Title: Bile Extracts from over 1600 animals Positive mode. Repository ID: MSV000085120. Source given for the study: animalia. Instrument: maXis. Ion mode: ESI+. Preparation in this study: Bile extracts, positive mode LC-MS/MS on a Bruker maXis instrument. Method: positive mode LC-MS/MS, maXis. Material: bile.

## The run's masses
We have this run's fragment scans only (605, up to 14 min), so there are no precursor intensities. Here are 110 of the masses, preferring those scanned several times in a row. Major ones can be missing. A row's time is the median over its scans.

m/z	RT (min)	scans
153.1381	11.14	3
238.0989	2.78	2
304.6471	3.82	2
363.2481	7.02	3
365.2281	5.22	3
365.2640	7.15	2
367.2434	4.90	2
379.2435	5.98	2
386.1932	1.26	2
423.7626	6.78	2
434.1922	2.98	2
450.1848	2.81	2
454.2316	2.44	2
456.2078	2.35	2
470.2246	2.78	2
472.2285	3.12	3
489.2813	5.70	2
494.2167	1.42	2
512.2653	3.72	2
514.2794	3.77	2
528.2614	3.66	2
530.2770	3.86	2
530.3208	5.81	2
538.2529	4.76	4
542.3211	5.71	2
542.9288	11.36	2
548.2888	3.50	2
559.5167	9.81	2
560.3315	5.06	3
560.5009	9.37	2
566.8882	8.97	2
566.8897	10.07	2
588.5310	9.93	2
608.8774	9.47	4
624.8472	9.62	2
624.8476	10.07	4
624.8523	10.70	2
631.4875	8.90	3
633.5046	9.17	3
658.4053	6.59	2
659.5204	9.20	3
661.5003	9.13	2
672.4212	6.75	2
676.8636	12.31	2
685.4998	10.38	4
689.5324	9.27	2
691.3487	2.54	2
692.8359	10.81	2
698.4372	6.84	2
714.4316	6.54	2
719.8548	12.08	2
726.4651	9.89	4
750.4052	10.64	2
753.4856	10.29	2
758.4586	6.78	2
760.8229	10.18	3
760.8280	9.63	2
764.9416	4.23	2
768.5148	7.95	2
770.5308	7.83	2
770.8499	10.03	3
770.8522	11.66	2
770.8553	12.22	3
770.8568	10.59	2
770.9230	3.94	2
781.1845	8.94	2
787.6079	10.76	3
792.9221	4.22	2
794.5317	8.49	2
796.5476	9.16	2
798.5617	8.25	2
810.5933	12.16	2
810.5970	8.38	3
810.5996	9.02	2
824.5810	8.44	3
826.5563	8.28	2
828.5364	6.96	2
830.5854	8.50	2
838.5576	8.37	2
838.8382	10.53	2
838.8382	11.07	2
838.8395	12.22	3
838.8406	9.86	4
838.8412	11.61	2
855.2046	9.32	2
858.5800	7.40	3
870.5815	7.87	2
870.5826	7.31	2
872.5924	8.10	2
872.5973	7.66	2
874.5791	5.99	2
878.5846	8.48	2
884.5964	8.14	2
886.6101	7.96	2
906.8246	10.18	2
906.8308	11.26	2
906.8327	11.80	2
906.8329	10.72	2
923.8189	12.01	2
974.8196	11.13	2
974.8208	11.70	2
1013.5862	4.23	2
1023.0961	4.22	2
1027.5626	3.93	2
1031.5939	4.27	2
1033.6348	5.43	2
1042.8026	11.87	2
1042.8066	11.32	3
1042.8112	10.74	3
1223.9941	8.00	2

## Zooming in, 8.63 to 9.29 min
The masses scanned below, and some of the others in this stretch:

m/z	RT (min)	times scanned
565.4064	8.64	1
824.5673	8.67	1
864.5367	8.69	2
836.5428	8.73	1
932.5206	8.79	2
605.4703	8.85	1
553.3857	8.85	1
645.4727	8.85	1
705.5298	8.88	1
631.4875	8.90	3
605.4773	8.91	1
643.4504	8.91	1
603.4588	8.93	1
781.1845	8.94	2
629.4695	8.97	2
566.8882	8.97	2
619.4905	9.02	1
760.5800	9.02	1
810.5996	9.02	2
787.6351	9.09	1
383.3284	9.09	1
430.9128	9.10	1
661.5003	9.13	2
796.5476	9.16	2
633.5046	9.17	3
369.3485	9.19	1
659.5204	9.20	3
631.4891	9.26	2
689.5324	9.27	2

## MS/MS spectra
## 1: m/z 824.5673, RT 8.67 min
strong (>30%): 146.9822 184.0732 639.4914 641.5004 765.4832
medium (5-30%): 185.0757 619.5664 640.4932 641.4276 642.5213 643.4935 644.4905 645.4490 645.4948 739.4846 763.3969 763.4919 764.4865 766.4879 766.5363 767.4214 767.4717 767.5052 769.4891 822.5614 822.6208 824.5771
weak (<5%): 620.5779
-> Ion formula probably C44H84NNaO9P+. Another ion of the same compound would help confirm this.
Peaks:
824.5771 C44H84NNaO9P+ (precursor)
739.4846 C39H73NaO9P+

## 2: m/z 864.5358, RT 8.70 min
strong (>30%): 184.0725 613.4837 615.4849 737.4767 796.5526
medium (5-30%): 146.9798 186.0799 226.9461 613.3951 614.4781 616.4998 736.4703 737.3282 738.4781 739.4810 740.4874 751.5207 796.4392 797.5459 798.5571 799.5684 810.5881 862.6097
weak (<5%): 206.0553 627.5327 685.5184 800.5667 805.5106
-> Ion formula probably C45H80NNaO11P+. Another ion of the same compound would help confirm this.

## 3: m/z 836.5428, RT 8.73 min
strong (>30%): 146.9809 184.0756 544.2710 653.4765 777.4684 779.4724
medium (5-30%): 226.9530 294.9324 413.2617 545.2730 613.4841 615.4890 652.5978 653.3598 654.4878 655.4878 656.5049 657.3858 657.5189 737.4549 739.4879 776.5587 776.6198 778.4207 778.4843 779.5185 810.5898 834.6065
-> Tentatively the lipid PC 38:7;O2 (C46H78NO10P, [M+H]+).
Peaks:
779.5185 C44H76O9P+
777.4684 C43H70O10P+
739.4879 C41H72O9P+
737.4549 C44H66O7P+
544.2710 C26H43NO9P+

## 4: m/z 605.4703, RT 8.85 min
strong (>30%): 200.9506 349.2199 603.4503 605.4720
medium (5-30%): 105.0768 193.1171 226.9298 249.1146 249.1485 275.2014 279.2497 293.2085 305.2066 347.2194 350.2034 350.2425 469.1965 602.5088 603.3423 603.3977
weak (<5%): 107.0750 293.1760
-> Ion formula probably C35H66NaO6+. A better scan would help confirm this.

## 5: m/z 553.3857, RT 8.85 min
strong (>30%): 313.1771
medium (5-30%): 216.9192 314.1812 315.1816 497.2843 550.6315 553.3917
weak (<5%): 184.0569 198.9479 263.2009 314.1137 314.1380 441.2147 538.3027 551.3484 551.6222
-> Ion formula probably C30H58NaO5S+.
Peaks:
553.3917 C30H58NaO5S+ (precursor)
313.1771 C15H30NaO3S+
Chance of each structure for C30H58O5S [M+Na]+:
Didodecyl 3,3'-sulphinylbispropionate, CCCCCCCCCCCCOC(=O)CC[S+]([O-])CCC(=O)OCCCCCCCCCCCC 37%
other 63%

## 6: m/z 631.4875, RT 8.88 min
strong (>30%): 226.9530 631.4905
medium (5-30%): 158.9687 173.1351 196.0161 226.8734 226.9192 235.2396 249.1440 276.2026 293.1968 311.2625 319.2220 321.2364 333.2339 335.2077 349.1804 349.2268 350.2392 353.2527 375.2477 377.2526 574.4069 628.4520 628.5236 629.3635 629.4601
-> Ion formula probably C39H67O6+. A better scan would help confirm this. Much of the strong signal is not assigned to this ion.

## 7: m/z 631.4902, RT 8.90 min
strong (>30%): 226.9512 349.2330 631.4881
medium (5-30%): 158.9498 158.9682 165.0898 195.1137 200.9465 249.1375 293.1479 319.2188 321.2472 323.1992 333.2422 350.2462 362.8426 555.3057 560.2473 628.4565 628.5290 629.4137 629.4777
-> The ion is C37H68NaO6+. A better scan would help confirm this.

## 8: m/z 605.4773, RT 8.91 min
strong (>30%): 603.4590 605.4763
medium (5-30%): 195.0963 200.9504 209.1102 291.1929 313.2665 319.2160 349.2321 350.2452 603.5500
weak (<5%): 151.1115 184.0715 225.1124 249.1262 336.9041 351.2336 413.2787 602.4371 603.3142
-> Ion formula probably C35H66NaO6+. A better scan would help confirm this.

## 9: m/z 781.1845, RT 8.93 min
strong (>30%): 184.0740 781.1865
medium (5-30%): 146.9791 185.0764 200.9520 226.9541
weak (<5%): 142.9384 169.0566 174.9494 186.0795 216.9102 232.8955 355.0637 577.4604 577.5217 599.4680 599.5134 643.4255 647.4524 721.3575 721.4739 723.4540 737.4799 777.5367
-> Likely siloxane background ion. A better scan would help confirm this.

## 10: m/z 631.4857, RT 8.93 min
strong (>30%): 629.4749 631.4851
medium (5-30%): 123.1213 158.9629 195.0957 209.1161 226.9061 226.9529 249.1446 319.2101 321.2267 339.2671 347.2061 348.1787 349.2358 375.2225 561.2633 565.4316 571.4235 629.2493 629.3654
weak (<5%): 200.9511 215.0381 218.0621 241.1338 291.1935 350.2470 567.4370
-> The ion is C37H68NaO6+. A better scan would help confirm this.

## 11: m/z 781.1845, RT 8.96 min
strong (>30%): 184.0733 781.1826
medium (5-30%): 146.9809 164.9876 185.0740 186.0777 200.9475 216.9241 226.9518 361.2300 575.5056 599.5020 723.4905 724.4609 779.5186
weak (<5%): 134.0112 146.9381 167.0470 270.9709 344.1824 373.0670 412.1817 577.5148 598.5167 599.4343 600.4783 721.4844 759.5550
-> Likely siloxane background ion. A better scan would help confirm this.

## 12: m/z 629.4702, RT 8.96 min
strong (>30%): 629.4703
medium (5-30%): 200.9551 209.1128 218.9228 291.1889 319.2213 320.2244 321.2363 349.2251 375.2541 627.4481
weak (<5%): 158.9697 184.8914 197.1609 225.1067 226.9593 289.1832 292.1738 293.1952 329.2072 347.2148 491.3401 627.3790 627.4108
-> Ion formula probably C37H66NaO6+. A better scan would help confirm this.

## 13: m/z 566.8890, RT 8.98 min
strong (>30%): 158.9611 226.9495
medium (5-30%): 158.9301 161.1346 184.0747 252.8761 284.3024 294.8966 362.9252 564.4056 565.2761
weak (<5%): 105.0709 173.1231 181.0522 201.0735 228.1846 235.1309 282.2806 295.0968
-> Likely salt cluster ion. A better scan would help confirm this.

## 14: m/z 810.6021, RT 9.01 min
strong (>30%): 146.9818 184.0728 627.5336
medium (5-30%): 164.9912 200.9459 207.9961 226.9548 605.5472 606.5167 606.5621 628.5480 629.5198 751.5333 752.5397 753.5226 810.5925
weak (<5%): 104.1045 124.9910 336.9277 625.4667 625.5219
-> C46H85NO8P+; most likely C46H84NO8P as [M+H]+. No structure assigned. Likely class: Glycerophospholipids. A better scan would help confirm this.
Peaks:
810.5925 C46H85NO8P+ (precursor)
751.5333 C43H76O8P+
627.5336 C41H71O4+
606.5167 C34H73NO5P+

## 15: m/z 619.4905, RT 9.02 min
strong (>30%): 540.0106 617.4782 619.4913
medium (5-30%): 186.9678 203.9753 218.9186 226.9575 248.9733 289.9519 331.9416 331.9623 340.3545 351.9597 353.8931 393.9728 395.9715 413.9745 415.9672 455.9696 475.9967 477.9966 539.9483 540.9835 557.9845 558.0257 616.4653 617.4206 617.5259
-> Ion formula probably C38H67O6+. A better scan would help confirm this. Much of the strong signal is not assigned to this ion.

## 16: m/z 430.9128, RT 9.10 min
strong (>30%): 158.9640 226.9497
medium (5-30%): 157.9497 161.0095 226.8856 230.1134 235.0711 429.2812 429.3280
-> Likely salt cluster ion. A better scan would help confirm this.

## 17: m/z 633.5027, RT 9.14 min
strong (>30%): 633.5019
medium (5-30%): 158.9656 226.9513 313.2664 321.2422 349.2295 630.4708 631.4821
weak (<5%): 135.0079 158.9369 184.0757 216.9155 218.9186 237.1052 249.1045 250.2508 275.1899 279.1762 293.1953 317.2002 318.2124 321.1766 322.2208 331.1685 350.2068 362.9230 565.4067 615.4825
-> Ion formula probably C37H70NaO6+. A better scan would help confirm this.

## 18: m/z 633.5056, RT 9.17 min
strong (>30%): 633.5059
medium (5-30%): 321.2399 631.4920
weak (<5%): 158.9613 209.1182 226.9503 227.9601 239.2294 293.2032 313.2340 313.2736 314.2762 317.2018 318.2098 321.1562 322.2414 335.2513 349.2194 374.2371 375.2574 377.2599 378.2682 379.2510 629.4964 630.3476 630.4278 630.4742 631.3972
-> Ion formula probably C39H69O6+. A better scan would help confirm this.

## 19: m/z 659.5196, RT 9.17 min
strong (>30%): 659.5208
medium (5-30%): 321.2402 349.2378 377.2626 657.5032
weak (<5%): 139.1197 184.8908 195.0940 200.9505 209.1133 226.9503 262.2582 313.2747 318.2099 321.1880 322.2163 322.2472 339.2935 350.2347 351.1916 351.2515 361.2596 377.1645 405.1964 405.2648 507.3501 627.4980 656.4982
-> Ion formula probably C39H72NaO6+.
Peaks:
659.5208 C39H72NaO6+ (precursor)
627.4980 C38H68NaO5+
405.2648 C22H38NaO5+
377.2626 C21H38NaO4+
361.2596 C19H37O6+
313.2747 C19H37O3+
209.1133 C10H18NaO3+

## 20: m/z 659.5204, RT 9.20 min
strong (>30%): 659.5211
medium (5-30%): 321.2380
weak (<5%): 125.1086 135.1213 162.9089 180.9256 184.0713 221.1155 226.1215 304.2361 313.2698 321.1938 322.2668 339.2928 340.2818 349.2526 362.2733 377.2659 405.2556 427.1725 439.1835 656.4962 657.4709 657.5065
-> Ion formula probably C39H72NaO6+.
Peaks:
659.5211 C39H72NaO6+ (precursor)
339.2928 C21H39O3+
321.2380 C18H34NaO3+
313.2698 C19H37O3+
Chance of each structure for C39H72O6 [M+Na]+:
CCCCCCC(O)CC=CCCCCCCCC(=O)OCCCOC(=O)CCCCCCCC=CCC(O)CCCCCC 10%
CCCCCCCCC1OC1CCCCCCCC(=O)OCC(C)OC(=O)CCCCCCCC1OC1CCCCCCCC 8%
other 82%

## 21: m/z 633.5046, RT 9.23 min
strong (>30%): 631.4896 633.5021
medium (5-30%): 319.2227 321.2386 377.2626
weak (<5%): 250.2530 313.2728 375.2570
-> Ion formula probably C37H70NaO6+.

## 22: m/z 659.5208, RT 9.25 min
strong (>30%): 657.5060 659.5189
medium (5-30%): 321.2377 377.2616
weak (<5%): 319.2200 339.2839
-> The ion is C39H72NaO6+.

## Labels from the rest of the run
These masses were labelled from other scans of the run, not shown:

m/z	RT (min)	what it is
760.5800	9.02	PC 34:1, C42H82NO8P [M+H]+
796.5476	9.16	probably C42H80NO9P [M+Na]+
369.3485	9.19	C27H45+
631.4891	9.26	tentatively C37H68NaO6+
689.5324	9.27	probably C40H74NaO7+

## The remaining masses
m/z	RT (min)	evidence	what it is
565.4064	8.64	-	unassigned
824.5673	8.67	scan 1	tentatively C44H84NNaO9P+
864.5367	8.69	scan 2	tentatively C45H80NNaO11P+
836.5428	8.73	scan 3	tentatively PC 38:7;O2, C46H78NO10P [M+H]+
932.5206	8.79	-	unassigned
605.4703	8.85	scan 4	tentatively C35H66NaO6+
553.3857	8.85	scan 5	tentatively C30H58NaO5S+
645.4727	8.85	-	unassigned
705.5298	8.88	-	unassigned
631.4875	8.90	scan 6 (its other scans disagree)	tentatively C39H67O6+ (the spectrum may be mixed)
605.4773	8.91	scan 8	tentatively C35H66NaO6+
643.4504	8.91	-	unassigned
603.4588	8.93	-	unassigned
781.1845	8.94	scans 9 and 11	probably a siloxane background ion
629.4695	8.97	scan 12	tentatively C37H66NaO6+
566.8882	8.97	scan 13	probably a salt cluster ion
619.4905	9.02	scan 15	tentatively C38H67O6+ (the spectrum may be mixed)
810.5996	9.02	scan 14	probably C46H84NO8P [M+H]+
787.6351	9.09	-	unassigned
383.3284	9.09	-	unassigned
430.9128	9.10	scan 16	probably a salt cluster ion
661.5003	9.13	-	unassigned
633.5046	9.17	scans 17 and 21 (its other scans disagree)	tentatively C37H70NaO6+
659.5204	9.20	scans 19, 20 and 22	tentatively C39H72NaO6+